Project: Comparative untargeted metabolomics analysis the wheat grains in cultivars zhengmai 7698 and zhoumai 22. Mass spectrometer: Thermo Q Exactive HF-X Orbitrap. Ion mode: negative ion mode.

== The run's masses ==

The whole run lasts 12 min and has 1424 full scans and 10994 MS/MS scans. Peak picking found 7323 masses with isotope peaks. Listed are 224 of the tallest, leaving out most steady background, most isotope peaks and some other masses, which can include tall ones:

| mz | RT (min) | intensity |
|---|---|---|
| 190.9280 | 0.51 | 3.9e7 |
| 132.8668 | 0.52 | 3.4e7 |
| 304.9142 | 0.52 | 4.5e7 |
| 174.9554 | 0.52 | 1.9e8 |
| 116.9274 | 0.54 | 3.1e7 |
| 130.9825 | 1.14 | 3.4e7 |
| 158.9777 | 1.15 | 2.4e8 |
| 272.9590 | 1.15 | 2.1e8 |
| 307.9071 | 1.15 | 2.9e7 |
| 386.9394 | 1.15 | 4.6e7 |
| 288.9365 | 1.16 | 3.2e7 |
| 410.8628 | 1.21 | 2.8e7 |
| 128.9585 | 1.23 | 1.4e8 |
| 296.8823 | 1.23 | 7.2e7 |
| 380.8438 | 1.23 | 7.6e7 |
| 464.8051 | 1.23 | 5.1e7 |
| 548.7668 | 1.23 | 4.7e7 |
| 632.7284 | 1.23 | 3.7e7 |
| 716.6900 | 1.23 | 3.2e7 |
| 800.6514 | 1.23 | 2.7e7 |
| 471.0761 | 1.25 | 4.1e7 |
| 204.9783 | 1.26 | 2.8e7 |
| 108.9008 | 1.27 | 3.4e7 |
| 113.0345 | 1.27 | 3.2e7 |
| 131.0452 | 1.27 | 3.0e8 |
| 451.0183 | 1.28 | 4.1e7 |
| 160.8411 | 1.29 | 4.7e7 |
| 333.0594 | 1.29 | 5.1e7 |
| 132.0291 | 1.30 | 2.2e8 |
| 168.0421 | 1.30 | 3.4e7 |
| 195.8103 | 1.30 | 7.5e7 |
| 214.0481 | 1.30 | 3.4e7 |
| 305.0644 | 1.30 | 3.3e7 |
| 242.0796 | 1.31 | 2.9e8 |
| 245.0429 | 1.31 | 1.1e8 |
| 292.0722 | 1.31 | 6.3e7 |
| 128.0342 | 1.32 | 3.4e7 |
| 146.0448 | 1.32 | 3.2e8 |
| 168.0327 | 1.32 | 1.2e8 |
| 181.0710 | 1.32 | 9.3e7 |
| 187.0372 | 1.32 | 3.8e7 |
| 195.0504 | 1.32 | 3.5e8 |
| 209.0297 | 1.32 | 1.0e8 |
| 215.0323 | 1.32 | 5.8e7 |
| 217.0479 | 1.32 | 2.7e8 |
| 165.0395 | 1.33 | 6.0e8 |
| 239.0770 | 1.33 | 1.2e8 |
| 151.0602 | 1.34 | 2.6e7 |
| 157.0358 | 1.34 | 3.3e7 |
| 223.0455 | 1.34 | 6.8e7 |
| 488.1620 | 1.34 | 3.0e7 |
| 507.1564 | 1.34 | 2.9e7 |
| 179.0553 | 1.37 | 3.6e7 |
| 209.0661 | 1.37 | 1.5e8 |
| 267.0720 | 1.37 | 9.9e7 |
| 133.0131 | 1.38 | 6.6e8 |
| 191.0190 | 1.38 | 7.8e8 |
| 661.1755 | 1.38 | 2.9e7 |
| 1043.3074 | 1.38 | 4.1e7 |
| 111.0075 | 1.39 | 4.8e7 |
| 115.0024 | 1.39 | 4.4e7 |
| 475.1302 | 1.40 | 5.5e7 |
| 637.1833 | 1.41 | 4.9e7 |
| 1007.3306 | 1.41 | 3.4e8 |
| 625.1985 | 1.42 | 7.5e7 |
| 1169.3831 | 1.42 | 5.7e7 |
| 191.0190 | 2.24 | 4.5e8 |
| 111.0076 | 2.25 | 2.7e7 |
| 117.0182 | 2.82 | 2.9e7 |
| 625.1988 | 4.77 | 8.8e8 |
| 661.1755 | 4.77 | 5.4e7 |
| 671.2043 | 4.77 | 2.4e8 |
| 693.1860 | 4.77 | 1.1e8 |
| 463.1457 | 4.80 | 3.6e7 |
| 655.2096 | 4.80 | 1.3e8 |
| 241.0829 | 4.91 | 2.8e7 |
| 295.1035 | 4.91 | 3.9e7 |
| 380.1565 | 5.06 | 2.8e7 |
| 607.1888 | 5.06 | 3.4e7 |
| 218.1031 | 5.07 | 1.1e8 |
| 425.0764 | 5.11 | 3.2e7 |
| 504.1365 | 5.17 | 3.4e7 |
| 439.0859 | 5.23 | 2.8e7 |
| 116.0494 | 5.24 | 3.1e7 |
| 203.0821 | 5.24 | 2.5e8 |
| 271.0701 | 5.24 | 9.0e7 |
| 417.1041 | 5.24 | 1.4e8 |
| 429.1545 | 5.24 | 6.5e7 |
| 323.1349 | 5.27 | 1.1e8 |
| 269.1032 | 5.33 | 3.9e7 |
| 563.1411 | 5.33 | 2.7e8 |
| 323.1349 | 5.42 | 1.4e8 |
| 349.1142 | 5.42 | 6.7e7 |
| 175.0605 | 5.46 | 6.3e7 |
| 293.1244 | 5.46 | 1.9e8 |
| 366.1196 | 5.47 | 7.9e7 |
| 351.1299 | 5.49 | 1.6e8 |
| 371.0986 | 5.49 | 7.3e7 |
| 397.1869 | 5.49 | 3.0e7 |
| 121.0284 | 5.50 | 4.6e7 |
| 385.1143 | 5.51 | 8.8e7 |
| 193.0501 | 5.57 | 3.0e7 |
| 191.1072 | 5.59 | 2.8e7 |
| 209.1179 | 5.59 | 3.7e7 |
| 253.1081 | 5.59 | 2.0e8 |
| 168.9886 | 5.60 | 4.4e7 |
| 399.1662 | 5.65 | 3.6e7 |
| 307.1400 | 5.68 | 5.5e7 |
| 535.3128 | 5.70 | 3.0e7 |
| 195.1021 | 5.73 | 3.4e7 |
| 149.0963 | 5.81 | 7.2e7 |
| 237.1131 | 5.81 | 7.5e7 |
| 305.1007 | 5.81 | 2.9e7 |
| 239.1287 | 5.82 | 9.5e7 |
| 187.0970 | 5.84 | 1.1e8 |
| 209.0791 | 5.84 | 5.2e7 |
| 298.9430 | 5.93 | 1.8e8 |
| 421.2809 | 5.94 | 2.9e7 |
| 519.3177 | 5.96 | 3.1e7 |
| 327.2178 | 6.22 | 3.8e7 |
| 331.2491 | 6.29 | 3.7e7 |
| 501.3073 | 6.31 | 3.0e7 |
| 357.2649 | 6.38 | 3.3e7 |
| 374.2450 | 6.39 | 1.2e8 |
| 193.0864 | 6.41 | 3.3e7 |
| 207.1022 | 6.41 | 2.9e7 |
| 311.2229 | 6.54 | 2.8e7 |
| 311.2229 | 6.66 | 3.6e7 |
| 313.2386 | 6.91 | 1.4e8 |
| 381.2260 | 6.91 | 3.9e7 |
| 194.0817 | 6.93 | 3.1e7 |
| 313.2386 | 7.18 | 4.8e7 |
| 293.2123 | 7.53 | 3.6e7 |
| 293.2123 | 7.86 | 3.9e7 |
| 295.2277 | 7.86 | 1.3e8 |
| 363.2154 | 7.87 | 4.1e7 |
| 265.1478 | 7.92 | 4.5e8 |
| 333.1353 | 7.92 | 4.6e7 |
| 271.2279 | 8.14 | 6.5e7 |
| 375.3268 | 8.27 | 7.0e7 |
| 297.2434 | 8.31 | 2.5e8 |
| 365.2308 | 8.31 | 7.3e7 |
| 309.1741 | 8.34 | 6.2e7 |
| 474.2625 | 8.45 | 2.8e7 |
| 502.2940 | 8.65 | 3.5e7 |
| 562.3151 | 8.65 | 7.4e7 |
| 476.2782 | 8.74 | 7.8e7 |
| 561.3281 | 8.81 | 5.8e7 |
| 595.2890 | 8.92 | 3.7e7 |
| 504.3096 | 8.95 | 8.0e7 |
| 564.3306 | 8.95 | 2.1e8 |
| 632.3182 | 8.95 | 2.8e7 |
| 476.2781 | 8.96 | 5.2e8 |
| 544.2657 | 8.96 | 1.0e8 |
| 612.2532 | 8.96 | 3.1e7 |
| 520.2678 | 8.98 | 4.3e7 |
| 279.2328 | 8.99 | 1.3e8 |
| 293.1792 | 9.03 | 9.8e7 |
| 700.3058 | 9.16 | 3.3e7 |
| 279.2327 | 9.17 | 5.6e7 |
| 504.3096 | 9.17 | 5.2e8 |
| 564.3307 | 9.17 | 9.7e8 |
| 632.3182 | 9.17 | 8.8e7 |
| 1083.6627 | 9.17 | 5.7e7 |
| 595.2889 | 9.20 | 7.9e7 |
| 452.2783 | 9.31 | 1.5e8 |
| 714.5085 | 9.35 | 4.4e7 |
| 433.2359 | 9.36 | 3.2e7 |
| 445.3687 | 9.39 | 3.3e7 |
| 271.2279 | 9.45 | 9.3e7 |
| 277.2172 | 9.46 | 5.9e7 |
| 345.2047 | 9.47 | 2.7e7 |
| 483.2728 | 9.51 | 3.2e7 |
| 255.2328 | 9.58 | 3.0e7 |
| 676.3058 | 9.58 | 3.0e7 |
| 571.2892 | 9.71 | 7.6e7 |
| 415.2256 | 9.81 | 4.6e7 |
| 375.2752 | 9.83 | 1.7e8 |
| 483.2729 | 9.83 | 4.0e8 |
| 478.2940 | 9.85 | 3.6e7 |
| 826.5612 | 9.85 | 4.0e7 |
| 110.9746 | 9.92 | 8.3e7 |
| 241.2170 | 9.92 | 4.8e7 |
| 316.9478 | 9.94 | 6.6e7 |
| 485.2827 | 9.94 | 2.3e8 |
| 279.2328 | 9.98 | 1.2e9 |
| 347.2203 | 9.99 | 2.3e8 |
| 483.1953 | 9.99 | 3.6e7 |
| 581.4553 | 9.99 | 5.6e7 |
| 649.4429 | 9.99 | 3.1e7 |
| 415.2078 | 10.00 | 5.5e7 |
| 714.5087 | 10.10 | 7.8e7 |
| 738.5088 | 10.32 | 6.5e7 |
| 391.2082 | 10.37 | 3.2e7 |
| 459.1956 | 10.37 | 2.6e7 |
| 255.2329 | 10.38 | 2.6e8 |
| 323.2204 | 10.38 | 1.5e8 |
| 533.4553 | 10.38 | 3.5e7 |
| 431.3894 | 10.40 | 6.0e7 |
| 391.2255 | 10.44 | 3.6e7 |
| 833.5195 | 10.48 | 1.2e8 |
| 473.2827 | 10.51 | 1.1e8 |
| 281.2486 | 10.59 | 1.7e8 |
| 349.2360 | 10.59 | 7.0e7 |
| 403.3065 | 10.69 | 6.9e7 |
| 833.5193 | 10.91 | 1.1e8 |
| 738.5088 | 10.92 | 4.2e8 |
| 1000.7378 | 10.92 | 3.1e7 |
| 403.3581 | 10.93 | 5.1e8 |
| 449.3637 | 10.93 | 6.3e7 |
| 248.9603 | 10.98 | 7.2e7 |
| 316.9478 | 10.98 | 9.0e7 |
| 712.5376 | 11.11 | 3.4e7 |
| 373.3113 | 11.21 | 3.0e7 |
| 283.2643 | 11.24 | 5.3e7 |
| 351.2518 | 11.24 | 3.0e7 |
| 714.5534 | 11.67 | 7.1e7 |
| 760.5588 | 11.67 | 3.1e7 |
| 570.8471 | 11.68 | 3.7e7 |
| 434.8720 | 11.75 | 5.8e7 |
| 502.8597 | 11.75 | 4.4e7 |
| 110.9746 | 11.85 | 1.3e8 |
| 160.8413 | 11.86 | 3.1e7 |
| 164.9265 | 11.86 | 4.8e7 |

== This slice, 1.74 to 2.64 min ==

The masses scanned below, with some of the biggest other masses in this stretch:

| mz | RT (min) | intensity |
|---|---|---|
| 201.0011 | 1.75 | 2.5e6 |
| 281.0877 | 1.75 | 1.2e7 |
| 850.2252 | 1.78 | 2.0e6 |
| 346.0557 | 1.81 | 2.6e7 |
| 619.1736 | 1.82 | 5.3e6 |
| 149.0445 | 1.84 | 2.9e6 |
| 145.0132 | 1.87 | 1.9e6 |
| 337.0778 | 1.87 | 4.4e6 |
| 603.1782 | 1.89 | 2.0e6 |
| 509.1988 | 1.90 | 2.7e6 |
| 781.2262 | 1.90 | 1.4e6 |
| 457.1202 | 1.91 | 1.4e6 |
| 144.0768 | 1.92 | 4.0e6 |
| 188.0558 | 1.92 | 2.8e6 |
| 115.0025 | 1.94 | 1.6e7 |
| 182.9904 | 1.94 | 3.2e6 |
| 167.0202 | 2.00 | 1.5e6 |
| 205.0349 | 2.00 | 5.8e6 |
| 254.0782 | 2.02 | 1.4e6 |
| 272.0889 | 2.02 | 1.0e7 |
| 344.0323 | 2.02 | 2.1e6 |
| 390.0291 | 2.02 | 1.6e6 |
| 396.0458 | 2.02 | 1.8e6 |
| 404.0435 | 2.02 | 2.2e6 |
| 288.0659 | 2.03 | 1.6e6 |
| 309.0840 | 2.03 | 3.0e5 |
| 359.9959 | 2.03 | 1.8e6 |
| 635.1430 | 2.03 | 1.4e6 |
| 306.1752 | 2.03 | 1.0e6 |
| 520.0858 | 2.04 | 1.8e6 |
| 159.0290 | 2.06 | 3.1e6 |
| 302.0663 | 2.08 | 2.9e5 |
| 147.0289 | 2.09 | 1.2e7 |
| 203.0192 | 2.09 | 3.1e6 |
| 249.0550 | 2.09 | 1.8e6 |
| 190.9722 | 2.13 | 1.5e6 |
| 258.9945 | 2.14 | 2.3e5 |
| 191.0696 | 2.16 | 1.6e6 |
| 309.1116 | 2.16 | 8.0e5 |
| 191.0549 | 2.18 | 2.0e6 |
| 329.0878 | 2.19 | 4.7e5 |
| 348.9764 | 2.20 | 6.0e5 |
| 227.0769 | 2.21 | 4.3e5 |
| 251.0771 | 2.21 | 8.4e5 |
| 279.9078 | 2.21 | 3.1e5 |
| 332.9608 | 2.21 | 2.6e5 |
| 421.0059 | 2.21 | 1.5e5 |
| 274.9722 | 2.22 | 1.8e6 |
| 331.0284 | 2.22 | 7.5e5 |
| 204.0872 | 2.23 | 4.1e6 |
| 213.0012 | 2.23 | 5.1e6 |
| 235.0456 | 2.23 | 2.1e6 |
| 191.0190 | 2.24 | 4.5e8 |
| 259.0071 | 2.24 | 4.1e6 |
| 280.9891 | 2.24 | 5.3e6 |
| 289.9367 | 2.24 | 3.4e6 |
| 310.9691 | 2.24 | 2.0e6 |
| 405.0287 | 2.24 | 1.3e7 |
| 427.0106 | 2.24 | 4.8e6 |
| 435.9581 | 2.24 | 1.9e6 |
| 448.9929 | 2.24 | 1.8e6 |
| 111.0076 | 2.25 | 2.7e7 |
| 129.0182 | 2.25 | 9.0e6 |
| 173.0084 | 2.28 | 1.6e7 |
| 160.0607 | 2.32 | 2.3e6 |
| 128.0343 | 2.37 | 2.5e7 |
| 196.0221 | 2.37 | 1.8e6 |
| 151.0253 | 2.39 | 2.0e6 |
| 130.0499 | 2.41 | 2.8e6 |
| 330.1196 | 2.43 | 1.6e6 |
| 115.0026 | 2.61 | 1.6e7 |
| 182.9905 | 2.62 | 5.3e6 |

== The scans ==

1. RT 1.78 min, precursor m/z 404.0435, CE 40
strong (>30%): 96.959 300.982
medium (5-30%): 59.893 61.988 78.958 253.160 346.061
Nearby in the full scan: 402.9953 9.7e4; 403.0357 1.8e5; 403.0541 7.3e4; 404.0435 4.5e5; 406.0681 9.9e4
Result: Likely inorganic or metal-containing ion. Estimated probability 0.80.

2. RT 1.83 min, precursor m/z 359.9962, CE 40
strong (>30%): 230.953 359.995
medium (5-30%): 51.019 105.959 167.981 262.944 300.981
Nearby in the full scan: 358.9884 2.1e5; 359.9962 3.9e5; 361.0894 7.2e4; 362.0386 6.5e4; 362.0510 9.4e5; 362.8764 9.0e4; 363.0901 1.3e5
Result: Likely inorganic or metal-containing ion. Estimated probability 0.80.

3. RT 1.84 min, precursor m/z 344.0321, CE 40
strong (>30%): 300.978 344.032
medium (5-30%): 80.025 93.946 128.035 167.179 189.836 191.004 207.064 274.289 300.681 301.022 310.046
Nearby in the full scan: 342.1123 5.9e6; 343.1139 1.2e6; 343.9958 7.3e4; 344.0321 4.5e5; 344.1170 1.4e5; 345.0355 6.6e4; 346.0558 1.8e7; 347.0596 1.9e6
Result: Not annotated.

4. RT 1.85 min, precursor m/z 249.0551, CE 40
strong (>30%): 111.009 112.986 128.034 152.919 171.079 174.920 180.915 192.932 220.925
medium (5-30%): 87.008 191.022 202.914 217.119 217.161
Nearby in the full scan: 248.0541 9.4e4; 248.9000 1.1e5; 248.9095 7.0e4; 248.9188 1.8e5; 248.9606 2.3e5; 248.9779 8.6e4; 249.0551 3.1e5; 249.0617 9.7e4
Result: C8H13N2O5S-; most likely C8H14N2O5S as [M-H]-. No structure assigned. Much of the strong signal is not assigned to this ion. The spectrum may be mixed.

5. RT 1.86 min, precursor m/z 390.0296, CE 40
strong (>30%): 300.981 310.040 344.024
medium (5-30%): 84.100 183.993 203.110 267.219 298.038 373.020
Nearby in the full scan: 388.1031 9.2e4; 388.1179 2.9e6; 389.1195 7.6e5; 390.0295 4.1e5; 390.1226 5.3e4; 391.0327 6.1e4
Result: Tentative formulas, best first: C13H12NO13- 0.54.

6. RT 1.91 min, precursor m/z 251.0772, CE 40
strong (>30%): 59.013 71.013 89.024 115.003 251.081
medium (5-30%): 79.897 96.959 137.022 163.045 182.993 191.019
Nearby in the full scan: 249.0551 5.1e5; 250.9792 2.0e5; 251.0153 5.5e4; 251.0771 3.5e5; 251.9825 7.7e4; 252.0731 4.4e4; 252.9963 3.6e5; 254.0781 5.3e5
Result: Neutral losses: C6H10O5 to 89.024, C6H12O6 to 71.013. Tentative formulas, best first: C9H15O8- 0.63. Under C9H15O8-: assigned ions: 115.003 C4H3O4-, 89.024 C3H5O3-, 71.013 C3H3O2-, 59.013 C2H3O2-.

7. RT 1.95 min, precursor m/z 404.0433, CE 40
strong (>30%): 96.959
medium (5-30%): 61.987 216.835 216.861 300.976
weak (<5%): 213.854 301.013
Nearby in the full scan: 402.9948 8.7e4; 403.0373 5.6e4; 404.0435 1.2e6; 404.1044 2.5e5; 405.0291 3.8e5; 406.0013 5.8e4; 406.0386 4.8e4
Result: Likely inorganic or metal-containing ion. Estimated probability 0.80.

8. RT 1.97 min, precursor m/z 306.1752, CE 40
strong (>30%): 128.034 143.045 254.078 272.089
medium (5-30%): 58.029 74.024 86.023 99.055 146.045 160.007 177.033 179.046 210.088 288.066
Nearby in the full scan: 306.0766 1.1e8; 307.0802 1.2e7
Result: Unassigned. The spectrum may be mixed.

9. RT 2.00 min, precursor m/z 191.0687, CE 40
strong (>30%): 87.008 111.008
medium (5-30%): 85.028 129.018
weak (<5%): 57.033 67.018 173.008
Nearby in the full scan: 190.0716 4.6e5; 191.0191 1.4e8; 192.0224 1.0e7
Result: Unknown. The spectrum may be mixed.

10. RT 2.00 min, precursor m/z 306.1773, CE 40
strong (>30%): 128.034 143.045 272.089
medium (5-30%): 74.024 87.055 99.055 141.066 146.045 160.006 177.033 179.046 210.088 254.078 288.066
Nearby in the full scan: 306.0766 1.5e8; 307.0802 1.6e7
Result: Unknown. The spectrum may be mixed.

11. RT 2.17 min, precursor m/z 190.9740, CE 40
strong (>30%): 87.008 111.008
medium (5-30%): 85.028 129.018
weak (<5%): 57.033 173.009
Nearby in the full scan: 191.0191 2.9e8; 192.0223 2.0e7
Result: Neutral losses: HPO3 to 111.008. The spectrum may be mixed.

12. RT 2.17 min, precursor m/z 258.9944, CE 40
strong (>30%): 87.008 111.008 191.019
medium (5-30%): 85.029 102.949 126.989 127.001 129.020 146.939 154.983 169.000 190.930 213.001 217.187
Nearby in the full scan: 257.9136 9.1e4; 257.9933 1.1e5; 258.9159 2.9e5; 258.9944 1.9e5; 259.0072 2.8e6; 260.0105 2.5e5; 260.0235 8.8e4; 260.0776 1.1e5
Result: No annotation. The spectrum may be mixed.

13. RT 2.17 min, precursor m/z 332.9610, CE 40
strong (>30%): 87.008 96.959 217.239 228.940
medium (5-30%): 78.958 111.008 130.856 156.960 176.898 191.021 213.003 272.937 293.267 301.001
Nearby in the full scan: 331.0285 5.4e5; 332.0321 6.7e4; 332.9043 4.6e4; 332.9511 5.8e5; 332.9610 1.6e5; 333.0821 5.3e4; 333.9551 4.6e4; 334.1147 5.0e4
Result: Not annotated. The spectrum may be mixed.

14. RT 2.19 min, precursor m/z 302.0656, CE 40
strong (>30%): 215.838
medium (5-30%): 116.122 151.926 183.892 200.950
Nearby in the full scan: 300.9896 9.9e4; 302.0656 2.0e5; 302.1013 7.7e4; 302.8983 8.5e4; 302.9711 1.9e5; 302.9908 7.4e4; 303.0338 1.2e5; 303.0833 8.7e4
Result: Likely inorganic or metal-containing ion. Estimated probability 0.65.

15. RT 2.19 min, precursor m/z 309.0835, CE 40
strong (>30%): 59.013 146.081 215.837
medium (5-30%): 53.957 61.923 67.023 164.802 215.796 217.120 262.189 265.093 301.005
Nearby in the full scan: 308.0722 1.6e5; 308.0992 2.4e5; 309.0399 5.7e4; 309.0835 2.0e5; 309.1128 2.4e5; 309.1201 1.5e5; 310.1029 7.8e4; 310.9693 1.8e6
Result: Not annotated. The spectrum may be mixed.

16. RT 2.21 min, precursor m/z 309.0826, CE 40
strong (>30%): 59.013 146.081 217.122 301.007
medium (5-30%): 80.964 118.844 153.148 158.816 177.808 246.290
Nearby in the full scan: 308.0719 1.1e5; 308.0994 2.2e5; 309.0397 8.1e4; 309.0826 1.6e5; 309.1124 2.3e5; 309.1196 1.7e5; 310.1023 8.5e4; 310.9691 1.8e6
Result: Not annotated. The spectrum may be mixed.

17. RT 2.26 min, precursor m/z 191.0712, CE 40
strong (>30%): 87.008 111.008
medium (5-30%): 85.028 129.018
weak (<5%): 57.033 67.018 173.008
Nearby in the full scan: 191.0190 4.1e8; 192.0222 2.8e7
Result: Tentative formulas, best first: C11H11O3- 0.96. The first would be C11H12O3 as [M-H]-. Under C11H11O3-: assigned ions: 111.008 C5H3O3-, 87.008 C3H3O3-, 85.028 C4H5O2-, 57.033 C3H5O-. The spectrum may be mixed.

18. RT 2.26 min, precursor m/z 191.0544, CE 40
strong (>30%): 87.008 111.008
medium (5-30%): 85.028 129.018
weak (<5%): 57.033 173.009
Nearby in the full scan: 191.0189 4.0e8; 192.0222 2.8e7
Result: Not annotated. The spectrum may be mixed.

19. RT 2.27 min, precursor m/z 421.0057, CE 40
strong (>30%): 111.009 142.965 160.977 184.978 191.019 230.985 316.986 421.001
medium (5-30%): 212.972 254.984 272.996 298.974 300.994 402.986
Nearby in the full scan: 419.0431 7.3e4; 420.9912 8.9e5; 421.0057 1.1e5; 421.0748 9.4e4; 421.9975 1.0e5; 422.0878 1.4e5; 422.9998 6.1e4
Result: Unassigned. The spectrum may be mixed.

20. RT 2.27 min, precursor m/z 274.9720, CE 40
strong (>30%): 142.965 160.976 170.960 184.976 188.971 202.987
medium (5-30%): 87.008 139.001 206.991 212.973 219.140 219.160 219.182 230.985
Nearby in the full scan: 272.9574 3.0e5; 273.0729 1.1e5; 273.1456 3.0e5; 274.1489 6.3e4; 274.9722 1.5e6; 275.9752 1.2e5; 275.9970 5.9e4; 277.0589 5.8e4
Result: Likely inorganic or metal-containing ion. Estimated probability 0.80.

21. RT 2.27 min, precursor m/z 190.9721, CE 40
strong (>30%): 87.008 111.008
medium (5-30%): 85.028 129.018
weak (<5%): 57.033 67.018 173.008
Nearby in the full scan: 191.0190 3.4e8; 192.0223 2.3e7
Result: No annotation. The spectrum may be mixed.

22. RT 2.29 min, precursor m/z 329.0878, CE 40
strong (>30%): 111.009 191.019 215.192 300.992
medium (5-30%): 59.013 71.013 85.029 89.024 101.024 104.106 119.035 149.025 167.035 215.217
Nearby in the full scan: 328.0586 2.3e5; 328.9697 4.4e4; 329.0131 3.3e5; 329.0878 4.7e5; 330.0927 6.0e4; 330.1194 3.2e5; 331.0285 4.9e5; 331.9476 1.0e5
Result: Best ion formula, uncertain: C14H17O9-. A better scan would help confirm this.

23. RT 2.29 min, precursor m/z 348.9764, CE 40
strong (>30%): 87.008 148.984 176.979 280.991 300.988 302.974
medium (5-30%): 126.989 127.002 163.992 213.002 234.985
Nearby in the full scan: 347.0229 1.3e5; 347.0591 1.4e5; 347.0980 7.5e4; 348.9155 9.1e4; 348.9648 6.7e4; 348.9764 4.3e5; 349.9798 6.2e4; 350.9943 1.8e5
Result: No confident match or formula.

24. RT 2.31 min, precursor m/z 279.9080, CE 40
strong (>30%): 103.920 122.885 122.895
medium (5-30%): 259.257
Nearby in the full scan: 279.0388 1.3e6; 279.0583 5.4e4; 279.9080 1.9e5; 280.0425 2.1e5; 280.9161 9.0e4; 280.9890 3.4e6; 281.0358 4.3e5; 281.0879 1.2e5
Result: Likely inorganic or metal-containing ion. Estimated probability 0.65. The spectrum may be mixed.

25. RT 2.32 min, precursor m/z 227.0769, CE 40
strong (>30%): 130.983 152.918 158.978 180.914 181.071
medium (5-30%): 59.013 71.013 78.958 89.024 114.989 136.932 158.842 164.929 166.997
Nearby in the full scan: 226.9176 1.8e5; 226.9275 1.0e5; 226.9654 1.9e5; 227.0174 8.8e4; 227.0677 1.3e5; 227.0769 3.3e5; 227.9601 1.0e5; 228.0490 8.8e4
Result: Best ion formula, uncertain: C7H15O8-. A better scan would help confirm this. Much of the strong signal is not assigned to this ion. The spectrum may be mixed.

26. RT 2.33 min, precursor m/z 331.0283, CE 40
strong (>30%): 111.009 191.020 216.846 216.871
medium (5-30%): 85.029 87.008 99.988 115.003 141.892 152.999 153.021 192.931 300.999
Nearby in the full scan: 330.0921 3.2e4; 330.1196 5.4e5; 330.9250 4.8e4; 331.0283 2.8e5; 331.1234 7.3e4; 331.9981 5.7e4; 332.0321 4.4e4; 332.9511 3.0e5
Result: No confident match or formula.

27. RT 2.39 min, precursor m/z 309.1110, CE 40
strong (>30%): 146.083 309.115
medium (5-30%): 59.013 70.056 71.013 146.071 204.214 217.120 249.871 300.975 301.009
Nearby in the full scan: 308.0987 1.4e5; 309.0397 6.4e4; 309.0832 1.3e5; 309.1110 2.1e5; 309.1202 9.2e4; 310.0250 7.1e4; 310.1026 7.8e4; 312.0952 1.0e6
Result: Unassigned. The spectrum may be mixed.

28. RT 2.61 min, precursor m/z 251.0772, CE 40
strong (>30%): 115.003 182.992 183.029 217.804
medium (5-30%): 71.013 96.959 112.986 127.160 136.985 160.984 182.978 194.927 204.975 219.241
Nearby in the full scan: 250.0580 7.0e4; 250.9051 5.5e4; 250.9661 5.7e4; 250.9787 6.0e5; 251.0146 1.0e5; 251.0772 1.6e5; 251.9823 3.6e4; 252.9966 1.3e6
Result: Best ion formula, uncertain: C9H15O8-. Another ion of the same compound would help confirm this. Much of the strong signal is not assigned to this ion. The spectrum may be mixed.

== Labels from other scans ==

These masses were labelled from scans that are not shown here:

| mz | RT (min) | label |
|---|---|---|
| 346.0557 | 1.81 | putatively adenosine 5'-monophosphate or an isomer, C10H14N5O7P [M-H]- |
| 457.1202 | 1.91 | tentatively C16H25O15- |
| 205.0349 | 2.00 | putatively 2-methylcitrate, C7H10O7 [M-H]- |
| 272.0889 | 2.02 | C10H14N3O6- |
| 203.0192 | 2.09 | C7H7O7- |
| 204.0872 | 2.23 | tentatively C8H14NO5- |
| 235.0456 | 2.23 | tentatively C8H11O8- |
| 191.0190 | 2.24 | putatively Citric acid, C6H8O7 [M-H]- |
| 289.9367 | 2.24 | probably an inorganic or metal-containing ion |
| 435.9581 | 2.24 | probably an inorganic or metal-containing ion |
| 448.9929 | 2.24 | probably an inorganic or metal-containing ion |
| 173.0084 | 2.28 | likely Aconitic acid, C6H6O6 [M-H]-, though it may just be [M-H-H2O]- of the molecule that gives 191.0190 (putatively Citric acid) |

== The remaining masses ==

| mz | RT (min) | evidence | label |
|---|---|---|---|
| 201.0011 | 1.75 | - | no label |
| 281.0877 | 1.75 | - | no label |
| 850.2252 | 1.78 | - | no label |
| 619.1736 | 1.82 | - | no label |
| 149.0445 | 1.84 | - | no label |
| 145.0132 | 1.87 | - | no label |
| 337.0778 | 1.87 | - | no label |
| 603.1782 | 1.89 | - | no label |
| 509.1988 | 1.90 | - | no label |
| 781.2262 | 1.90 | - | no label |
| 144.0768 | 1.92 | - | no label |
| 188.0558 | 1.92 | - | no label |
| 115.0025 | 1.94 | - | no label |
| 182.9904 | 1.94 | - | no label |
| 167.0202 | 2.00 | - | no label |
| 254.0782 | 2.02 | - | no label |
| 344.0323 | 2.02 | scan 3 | no label |
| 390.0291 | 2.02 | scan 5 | no label |
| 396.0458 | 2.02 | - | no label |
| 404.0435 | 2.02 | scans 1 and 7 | probably an inorganic or metal-containing ion |
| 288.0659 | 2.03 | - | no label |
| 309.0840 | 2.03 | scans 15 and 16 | no label |
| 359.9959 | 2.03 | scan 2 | probably an inorganic or metal-containing ion |
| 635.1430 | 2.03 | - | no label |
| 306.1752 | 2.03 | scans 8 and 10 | no label |
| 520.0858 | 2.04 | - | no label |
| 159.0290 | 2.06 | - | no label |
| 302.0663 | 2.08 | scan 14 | probably an inorganic or metal-containing ion |
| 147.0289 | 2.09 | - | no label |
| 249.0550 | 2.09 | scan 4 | probably C8H14N2O5S [M-H]- (the spectrum may be mixed) |
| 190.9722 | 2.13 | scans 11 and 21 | no label |
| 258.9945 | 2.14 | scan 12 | no label |
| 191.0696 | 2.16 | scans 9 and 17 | no label |
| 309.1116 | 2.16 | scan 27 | no label |
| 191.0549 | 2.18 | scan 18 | no label |
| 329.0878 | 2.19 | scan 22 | tentatively C14H17O9- |
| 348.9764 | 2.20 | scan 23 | no label |
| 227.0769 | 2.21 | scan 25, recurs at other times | tentatively C7H15O8- (the spectrum may be mixed) (perhaps background, or a peak's tail) |
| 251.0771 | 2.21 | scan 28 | tentatively C9H15O8- (the spectrum may be mixed) |
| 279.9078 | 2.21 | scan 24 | probably an inorganic or metal-containing ion |
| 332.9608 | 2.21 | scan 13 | no label |
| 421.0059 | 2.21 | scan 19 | no label |
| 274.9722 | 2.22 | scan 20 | probably an inorganic or metal-containing ion |
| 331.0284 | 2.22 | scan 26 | no label |
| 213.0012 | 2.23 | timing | probably [M+Na-2H]- of the molecule that gives 191.0190 (putatively Citric acid) |
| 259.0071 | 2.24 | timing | probably [M-H+HCOONa]- of the molecule that gives 191.0190 (putatively Citric acid) |
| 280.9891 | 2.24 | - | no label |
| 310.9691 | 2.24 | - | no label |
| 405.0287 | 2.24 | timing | probably [2M+Na-2H]- of the molecule that gives 191.0190 (putatively Citric acid) |
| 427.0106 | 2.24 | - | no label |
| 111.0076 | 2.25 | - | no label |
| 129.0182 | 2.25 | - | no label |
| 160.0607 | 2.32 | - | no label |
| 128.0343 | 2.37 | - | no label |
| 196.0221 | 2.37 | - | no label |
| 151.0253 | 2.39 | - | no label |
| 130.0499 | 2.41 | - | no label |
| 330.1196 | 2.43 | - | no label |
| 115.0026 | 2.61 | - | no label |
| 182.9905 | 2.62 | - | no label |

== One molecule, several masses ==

- At 2.24 min, 4 masses probably come from one molecule, putatively Citric acid (C6H8O7): 191.0190 [M-H]-, 213.0012 [M+Na-2H]-, 259.0071 [M-H+HCOONa]- and 405.0287 [2M+Na-2H]-.